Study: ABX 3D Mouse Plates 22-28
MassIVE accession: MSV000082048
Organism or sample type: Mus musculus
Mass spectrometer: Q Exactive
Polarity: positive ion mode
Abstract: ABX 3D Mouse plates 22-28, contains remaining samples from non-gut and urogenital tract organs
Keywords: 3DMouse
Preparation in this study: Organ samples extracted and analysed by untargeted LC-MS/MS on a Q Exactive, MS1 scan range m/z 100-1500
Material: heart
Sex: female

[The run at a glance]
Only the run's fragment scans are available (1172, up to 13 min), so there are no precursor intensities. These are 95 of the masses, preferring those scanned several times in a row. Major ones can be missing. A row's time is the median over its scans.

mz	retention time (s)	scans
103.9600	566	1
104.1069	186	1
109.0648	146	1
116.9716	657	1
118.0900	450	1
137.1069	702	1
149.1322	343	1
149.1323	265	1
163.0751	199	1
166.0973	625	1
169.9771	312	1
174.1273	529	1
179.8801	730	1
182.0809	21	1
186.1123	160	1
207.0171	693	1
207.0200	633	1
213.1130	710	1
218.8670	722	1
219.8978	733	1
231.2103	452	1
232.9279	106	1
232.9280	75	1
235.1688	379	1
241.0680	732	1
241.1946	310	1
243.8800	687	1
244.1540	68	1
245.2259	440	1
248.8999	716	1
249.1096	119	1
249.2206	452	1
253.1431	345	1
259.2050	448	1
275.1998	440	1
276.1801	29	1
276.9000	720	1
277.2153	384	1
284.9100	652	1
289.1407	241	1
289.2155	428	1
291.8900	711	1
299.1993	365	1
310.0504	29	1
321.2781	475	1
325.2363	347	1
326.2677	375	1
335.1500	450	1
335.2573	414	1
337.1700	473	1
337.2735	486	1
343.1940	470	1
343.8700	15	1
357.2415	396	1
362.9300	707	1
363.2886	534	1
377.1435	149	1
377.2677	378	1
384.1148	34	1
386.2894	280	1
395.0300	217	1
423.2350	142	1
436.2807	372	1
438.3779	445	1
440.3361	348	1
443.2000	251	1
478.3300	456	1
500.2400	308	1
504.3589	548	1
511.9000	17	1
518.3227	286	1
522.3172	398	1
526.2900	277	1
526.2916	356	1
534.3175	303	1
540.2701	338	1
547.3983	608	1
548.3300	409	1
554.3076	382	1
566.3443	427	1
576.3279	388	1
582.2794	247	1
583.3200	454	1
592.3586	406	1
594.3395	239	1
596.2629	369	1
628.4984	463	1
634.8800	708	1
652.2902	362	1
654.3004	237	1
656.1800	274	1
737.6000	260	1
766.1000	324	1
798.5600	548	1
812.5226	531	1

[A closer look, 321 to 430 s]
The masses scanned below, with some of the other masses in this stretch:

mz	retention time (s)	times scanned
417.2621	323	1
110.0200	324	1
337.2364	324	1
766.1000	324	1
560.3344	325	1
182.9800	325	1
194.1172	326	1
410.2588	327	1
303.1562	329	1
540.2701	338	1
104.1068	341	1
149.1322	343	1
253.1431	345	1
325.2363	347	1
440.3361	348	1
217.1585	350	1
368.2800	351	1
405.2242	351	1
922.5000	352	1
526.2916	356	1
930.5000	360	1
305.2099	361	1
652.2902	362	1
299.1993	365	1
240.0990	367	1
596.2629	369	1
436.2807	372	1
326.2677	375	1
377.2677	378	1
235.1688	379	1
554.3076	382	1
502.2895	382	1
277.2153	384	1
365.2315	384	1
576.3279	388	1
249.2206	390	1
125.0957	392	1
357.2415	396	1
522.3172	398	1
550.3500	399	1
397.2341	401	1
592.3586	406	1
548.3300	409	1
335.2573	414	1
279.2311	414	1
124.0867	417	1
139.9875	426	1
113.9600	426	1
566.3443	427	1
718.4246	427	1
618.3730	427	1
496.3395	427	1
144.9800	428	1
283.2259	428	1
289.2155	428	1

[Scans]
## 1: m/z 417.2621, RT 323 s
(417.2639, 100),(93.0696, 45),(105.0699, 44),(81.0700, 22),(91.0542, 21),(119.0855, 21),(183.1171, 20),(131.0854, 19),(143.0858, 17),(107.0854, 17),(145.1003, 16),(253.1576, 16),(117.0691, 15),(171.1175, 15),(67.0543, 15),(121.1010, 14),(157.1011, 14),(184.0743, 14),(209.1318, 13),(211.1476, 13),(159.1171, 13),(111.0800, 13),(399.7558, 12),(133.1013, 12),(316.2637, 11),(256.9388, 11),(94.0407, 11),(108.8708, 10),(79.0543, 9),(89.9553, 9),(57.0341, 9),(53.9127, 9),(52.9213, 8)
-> [M+H]+ of C25H36O5; best candidate, uncertain: Remiprostol, COC(=O)CCC=CCCC1C(=O)CC(O)C1C=CCC(C)(O)C=CC1=CCCC1.
Assigned peaks:
- m/z 417.2639 precursor
- m/z 253.1576 C18H21O+ (C7H16O4 lost)
- m/z 211.1476 C16H19+
- m/z 209.1318 C16H17+
- m/z 183.1171 C14H15+
- m/z 171.1175 C13H15+
- m/z 159.1171 C12H15+
- m/z 157.1011 C12H13+
- m/z 145.1003 C11H13+
- m/z 143.0858 C11H11+
- m/z 133.1013 C10H13+
- m/z 131.0854 C10H11+
- m/z 121.1010 C9H13+
- m/z 119.0855 C9H11+
- m/z 117.0691 C9H9+
- m/z 111.0800 C7H11O+
- m/z 107.0854 C8H11+
- m/z 105.0699 C8H9+
- m/z 94.0407 C6H6O+•
- m/z 93.0696 C7H9+
- m/z 91.0542 C7H7+
- m/z 81.0700 C6H9+
- m/z 79.0543 C6H7+
- m/z 67.0543 C5H7+
- m/z 57.0341 C3H5O+
Chance of each structure for C25H36O5 [M+H]+:
- 57% Remiprostol, COC(=O)CCC=CCCC1C(=O)CC(O)C1C=CCC(C)(O)C=CC1=CCCC1
- 3% CC(=O)OC1CCC2(C)C(=CCC3C2CCC2(C)C3CC3OC32C(C)OC(C)=O)C1
- 40% something else

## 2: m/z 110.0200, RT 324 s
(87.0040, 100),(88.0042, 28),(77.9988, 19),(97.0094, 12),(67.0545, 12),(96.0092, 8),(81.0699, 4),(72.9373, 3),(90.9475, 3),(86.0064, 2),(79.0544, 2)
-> Reads as inorganic or metal-containing ion.

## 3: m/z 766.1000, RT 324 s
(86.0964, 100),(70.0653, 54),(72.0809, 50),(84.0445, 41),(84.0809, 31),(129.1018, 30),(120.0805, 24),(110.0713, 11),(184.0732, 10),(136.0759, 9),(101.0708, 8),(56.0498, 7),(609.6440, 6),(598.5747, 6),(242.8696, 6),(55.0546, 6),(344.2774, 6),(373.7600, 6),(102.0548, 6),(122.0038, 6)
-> Low-mass fragments fit 136.0759 C8H10NO+, 120.0805 C8H10N+, 110.0713 C5H8N3+, 102.0548 C4H8NO2+, 101.0708 C4H9N2O+, 86.0964 C5H12N+, 84.0809 C5H10N+, 84.0445 C4H6NO+, 72.0809 C4H10N+, 70.0653 C4H8N+, 56.0498 C3H6N+, 55.0546 C4H7+.

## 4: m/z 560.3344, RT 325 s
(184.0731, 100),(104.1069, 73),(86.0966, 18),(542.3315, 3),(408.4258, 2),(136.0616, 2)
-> Ion C28H51NO8P+, likely [M+H]+ of C28H50NO8P; structure open. Class: Glycerophospholipids.
Assigned peaks:
- m/z 184.0731 C5H15NO4P+
- m/z 104.1069 C5H14NO+
- m/z 86.0966 C5H12N+

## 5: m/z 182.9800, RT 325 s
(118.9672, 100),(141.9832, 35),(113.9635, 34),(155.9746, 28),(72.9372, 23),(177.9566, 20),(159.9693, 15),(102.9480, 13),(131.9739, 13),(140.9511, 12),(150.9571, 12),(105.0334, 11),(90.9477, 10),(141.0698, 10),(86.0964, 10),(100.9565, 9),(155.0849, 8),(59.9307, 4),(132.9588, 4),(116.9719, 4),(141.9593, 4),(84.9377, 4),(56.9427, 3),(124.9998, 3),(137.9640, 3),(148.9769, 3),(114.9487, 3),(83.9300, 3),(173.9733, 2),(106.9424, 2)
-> Reads as inorganic or metal-containing ion.

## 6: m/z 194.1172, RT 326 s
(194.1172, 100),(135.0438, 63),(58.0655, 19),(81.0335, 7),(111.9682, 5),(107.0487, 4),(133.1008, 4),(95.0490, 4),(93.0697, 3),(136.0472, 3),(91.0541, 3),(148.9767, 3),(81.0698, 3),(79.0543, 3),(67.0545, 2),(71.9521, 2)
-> [M]+ of C11H16NO2; best candidate, uncertain: (4-carboxyphenyl)methyl-trimethylazanium, C[N+](C)(C)Cc1ccc(C(=O)O)cc1.
Assigned peaks:
- m/z 194.1172 precursor
- m/z 135.0438 C8H7O2+ (C3H9N lost)
- m/z 133.1008 C10H13+ (CH3NO2 lost)
- m/z 107.0487 C7H7O+ (C4H9NO lost)
- m/z 95.0490 C6H7O+ (C5H9NO lost)
- m/z 93.0697 C7H9+ (C4H7NO2 lost)
- m/z 91.0541 C7H7+ (C4H9NO2 lost)
- m/z 81.0698 C6H9+ (C5H7NO2 lost)
- m/z 81.0335 C5H5O+ (C6H11NO lost)
- m/z 79.0543 C6H7+ (C5H9NO2 lost)
- m/z 58.0655 C3H8N+ (C8H8O2 lost)
Chance of each structure for C11H16NO2 [M]+:
- 55% (4-carboxyphenyl)methyl-trimethylazanium, C[N+](C)(C)Cc1ccc(C(=O)O)cc1
- 6% (3-carboxyphenyl)methyl-trimethylazanium, C[N+](C)(C)Cc1cccc(C(=O)O)c1
- 39% something else

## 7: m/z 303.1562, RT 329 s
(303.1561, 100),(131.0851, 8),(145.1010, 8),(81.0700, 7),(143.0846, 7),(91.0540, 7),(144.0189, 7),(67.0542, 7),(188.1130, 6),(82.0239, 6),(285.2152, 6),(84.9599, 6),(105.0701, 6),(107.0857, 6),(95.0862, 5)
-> Ion formula probably C16H24NaO4+.
Assigned peaks:
- m/z 303.1561 precursor
- m/z 145.1010 C11H13+ (C5H11NaO4 lost)
- m/z 144.0189 C7H5NaO2+•
- m/z 143.0846 C11H11+
- m/z 131.0851 C10H11+ (C6H13NaO4 lost)
- m/z 107.0857 C8H11+ (C8H13NaO4 lost)
- m/z 105.0701 C8H9+ (C8H15NaO4 lost)
- m/z 95.0862 C7H11+
- m/z 91.0540 C7H7+
- m/z 81.0700 C6H9+
- m/z 67.0542 C5H7+

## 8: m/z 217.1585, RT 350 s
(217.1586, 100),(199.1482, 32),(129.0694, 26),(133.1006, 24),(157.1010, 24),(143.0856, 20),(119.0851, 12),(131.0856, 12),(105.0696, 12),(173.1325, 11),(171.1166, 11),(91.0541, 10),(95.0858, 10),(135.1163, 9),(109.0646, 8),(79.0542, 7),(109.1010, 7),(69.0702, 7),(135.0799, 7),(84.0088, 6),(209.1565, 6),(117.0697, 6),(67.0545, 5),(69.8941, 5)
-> [M+H-H2O]+ of C15H22O2; best candidate, uncertain: 9-phenyl nonanoic acid, O=C(O)CCCCCCCCc1ccccc1.
Assigned peaks:
- m/z 217.1586 precursor
- m/z 199.1482 C15H19+ (H2O lost)
- m/z 173.1325 C13H17+ (C2H4O lost)
- m/z 171.1166 C13H15+ (C2H6O lost)
- m/z 157.1010 C12H13+ (C3H8O lost)
- m/z 143.0856 C11H11+ (C4H10O lost)
- m/z 135.1163 C10H15+ (C5H6O lost)
- m/z 135.0799 C9H11O+ (C6H10 lost)
- m/z 133.1006 C10H13+ (C5H8O lost)
- m/z 131.0856 C10H11+ (C5H10O lost)
- m/z 129.0694 C10H9+ (C5H12O lost)
- m/z 119.0851 C9H11+ (C6H10O lost)
- m/z 117.0697 C9H9+ (C6H12O lost)
- m/z 109.1010 C8H13+ (C7H8O lost)
- m/z 109.0646 C7H9O+ (C8H12 lost)
- m/z 105.0696 C8H9+ (C7H12O lost)
- m/z 95.0858 C7H11+ (C8H10O lost)
- m/z 91.0541 C7H7+ (C8H14O lost)
- m/z 79.0542 C6H7+ (C9H14O lost)
- m/z 69.0702 C5H9+ (C10H12O lost)
- m/z 67.0545 C5H7+ (C10H14O lost)
Chance of each structure for C15H22O2 [M+H-H2O]+:
- 63% 9-phenyl nonanoic acid, O=C(O)CCCCCCCCc1ccccc1
- 37% something else

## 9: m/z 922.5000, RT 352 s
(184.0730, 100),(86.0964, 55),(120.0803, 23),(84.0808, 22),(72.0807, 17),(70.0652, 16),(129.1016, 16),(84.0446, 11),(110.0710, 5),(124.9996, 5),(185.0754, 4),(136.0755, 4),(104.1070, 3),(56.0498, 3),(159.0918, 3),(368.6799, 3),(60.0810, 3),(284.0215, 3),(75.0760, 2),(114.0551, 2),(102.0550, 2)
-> Low-mass fragments fit 120.0803 C8H10N+, 110.0710 C5H8N3+, 86.0964 C5H12N+, 84.0808 C5H10N+, 84.0446 C4H6NO+, 72.0807 C4H10N+, 70.0652 C4H8N+.

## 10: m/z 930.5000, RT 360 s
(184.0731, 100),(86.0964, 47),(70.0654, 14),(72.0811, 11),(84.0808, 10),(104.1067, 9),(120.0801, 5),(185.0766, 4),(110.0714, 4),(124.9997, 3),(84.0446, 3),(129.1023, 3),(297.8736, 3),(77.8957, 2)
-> Low-mass fragments fit 120.0801 C8H10N+, 104.1067 C5H14NO+, 86.0964 C5H12N+, 84.0808 C5H10N+, 72.0811 C4H10N+, 70.0654 C4H8N+.

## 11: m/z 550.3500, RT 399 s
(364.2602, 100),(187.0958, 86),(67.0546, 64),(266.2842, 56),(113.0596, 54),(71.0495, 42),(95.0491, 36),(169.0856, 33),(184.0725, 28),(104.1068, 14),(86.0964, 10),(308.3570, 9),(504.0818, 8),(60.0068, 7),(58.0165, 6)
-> Low-mass fragments fit 113.0596 C6H9O2+, 104.1068 C5H14NO+, 95.0491 C6H7O+, 86.0964 C5H12N+, 71.0495 C4H7O+, 67.0546 C5H7+. Formula candidates: C27H53NO8P+, score 0.43; C34H48NO5+, score 0.13.

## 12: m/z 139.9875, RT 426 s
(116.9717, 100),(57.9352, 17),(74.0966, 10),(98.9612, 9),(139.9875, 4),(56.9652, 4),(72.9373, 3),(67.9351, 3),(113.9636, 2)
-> Reads as inorganic or metal-containing ion. A better scan would help confirm this.

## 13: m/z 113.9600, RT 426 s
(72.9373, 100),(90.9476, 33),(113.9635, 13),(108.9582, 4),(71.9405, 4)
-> Reads as inorganic or metal-containing ion.

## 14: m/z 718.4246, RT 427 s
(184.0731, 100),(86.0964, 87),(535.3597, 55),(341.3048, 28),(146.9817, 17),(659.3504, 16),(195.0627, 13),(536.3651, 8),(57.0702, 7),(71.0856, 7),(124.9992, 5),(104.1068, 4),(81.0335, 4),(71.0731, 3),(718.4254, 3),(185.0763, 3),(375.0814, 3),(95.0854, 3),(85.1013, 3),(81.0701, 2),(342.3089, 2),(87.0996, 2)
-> Ion formula probably C34H66NNaO11P+. Class: Glycerophospholipids.
Assigned peaks:
- m/z 718.4254 precursor
- m/z 659.3504 C31H57NaO11P+ (C3H9N lost)
- m/z 535.3597 C29H52NaO7+ (C5H14NO4P lost)
- m/z 341.3048 C21H41O3+
- m/z 195.0627 C8H12NaO4+
- m/z 146.9817 C2H5NaO4P+
- m/z 86.0964 C5H12N+
- m/z 71.0856 C5H11+
- m/z 57.0702 C4H9+

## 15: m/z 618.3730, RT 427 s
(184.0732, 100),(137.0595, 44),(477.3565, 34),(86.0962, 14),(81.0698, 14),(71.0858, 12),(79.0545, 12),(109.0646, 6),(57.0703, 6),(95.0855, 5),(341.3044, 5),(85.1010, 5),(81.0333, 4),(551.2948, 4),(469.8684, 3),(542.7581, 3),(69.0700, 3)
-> Ion formula probably C29H58NNaO9P+. This ion alone may not settle the call.
Assigned peaks:
- m/z 341.3044 C21H41O3+
- m/z 137.0595 C8H9O2+
- m/z 109.0646 C7H9O+
- m/z 95.0855 C7H11+
- m/z 86.0962 C5H12N+
- m/z 85.1010 C6H13+
- m/z 81.0698 C6H9+
- m/z 79.0545 C6H7+
- m/z 71.0858 C5H11+
- m/z 57.0703 C4H9+

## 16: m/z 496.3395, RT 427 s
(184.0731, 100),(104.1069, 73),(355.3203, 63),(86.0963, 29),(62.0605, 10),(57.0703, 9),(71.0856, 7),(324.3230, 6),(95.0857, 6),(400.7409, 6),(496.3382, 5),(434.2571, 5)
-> Ion formula C24H51NO7P+; adduct and structure open. Class: Glycerophospholipids.
Assigned peaks:
- m/z 496.3382 precursor
- m/z 355.3203 C22H43O3+ (C2H8NO4P lost)
- m/z 184.0731 C5H15NO4P+
- m/z 104.1069 C5H14NO+
- m/z 95.0857 C7H11+
- m/z 86.0963 C5H12N+
- m/z 71.0856 C5H11+
- m/z 62.0605 C2H8NO+
- m/z 57.0703 C4H9+

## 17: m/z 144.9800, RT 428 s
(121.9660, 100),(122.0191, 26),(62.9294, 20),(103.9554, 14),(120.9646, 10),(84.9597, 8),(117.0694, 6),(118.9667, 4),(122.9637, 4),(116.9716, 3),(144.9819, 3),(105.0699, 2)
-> Reads as inorganic or metal-containing ion.

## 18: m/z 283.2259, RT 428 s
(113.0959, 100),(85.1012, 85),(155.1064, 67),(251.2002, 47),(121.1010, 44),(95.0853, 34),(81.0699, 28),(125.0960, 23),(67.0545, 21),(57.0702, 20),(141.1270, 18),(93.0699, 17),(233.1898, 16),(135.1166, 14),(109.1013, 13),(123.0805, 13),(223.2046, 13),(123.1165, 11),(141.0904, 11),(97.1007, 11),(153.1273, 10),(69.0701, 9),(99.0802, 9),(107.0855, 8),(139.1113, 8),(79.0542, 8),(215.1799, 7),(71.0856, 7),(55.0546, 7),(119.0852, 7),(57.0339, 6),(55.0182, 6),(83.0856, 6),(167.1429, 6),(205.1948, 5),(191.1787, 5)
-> Ion formula C17H31O3+; adduct and structure open.
Assigned peaks:
- m/z 251.2002 C16H27O2+ (CH4O lost)
- m/z 233.1898 C16H25O+
- m/z 223.2046 C15H27O+ (C2H4O2 lost)
- m/z 215.1799 C16H23+
- m/z 205.1948 C15H25+ (C2H6O3 lost)
- m/z 191.1787 C14H23+ (C3H8O3 lost)
- m/z 167.1429 C11H19O+ (C6H12O2 lost)
- m/z 155.1064 C9H15O2+ (C8H16O lost)
- m/z 153.1273 C10H17O+ (C7H14O2 lost)
- m/z 141.1270 C9H17O+ (C8H14O2 lost)
- m/z 141.0904 C8H13O2+ (C9H18O lost)
- m/z 139.1113 C9H15O+ (C8H16O2 lost)
- m/z 135.1166 C10H15+ (C7H16O3 lost)
- m/z 125.0960 C8H13O+ (C9H18O2 lost)
- m/z 123.1165 C9H15+ (C8H16O3 lost)
- m/z 123.0805 C8H11O+ (C9H20O2 lost)
- m/z 121.1010 C9H13+ (C8H18O3 lost)
- m/z 119.0852 C9H11+
- m/z 113.0959 C7H13O+ (C10H18O2 lost)
- m/z 109.1013 C8H13+ (C9H18O3 lost)
- m/z 107.0855 C8H11+ (C9H20O3 lost)
- m/z 99.0802 C6H11O+ (C11H20O2 lost)
- m/z 97.1007 C7H13+ (C10H18O3 lost)
- m/z 95.0853 C7H11+ (C10H20O3 lost)
- m/z 93.0699 C7H9+ (C10H22O3 lost)
- m/z 85.1012 C6H13+ (C11H18O3 lost)
- m/z 83.0856 C6H11+
- m/z 81.0699 C6H9+
- m/z 79.0542 C6H7+
- m/z 71.0856 C5H11+
- m/z 69.0701 C5H9+
- m/z 67.0545 C5H7+
- m/z 57.0702 C4H9+
- m/z 57.0339 C3H5O+
- m/z 55.0546 C4H7+
- m/z 55.0182 C3H3O+

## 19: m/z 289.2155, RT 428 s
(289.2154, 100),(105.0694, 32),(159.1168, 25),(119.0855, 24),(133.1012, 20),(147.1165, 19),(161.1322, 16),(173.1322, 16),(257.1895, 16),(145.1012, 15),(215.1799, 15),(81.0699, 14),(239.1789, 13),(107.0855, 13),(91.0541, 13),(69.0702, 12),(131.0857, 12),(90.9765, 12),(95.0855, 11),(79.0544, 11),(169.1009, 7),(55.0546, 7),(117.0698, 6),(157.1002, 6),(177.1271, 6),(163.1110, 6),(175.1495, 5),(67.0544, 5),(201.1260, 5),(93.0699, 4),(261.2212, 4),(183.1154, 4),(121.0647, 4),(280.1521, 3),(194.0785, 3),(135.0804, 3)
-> Ion formula C19H29O2+; adduct and structure open.
Assigned peaks:
- m/z 289.2154 precursor
- m/z 261.2212 C18H29O+ (CO lost)
- m/z 257.1895 C18H25O+ (CH4O lost)
- m/z 239.1789 C18H23+
- m/z 215.1799 C16H23+ (C3H6O2 lost)
- m/z 177.1271 C12H17O+ (C7H12O lost)
- m/z 173.1322 C13H17+ (C6H12O2 lost)
- m/z 163.1110 C11H15O+ (C8H14O lost)
- m/z 161.1322 C12H17+ (C7H12O2 lost)
- m/z 159.1168 C12H15+ (C7H14O2 lost)
- m/z 157.1002 C12H13+ (C7H16O2 lost)
- m/z 147.1165 C11H15+ (C8H14O2 lost)
- m/z 145.1012 C11H13+ (C8H16O2 lost)
- m/z 135.0804 C9H11O+ (C10H18O lost)
- m/z 133.1012 C10H13+ (C9H16O2 lost)
- m/z 131.0857 C10H11+ (C9H18O2 lost)
- m/z 121.0647 C8H9O+ (C11H20O lost)
- m/z 119.0855 C9H11+ (C10H18O2 lost)
- m/z 117.0698 C9H9+ (C10H20O2 lost)
- m/z 107.0855 C8H11+ (C11H18O2 lost)
- m/z 105.0694 C8H9+ (C11H20O2 lost)
- m/z 95.0855 C7H11+ (C12H18O2 lost)
- m/z 93.0699 C7H9+ (C12H20O2 lost)
- m/z 91.0541 C7H7+ (C12H22O2 lost)
- m/z 81.0699 C6H9+
- m/z 79.0544 C6H7+
- m/z 69.0702 C5H9+
- m/z 67.0544 C5H7+
- m/z 55.0546 C4H7+

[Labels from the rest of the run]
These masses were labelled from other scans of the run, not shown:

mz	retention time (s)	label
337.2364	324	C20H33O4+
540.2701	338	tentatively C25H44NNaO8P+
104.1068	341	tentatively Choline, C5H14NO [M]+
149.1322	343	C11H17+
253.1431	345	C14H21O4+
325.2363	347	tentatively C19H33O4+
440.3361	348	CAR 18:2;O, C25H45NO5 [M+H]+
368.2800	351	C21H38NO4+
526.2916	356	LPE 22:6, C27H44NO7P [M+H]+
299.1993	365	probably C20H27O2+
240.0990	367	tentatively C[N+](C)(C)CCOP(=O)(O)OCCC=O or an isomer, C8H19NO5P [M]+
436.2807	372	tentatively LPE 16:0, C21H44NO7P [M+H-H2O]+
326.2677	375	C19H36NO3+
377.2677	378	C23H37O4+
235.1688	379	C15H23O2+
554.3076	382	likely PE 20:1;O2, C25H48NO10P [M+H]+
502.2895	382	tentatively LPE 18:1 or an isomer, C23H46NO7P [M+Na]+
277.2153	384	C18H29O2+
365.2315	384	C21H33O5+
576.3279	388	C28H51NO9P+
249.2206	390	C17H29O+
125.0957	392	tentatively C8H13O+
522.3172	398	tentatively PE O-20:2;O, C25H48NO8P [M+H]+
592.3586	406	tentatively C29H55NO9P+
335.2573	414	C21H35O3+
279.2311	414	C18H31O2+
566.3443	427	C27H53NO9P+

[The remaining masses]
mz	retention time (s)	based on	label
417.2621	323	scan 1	tentatively Remiprostol, C25H36O5 [M+H]+
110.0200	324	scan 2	probably an inorganic or metal-containing ion
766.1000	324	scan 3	unknown
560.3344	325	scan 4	probably C28H50NO8P [M+H]+
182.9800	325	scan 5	probably an inorganic or metal-containing ion
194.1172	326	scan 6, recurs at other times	tentatively (4-carboxyphenyl)methyl-trimethylazanium, C11H16NO2 [M]+, usually a lab contaminant (perhaps background, or a peak's tail)
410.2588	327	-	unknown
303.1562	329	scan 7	tentatively C16H24NaO4+
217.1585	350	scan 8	tentatively 9-phenyl nonanoic acid, C15H22O2 [M+H-H2O]+, often an added standard
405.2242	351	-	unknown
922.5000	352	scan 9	unknown
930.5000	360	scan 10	unknown
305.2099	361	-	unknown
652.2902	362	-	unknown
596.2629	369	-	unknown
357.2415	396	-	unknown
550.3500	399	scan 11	unknown
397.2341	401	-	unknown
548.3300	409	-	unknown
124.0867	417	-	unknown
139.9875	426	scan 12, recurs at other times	probably an inorganic or metal-containing ion (perhaps background, or a peak's tail)
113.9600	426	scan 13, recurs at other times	probably an inorganic or metal-containing ion (perhaps background, or a peak's tail)
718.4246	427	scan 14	tentatively C34H66NNaO11P+
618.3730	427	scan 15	tentatively C29H58NNaO9P+
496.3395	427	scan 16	C24H51NO7P+
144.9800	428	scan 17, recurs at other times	probably an inorganic or metal-containing ion (perhaps background, or a peak's tail)
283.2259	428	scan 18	C17H31O3+
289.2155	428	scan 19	C19H29O2+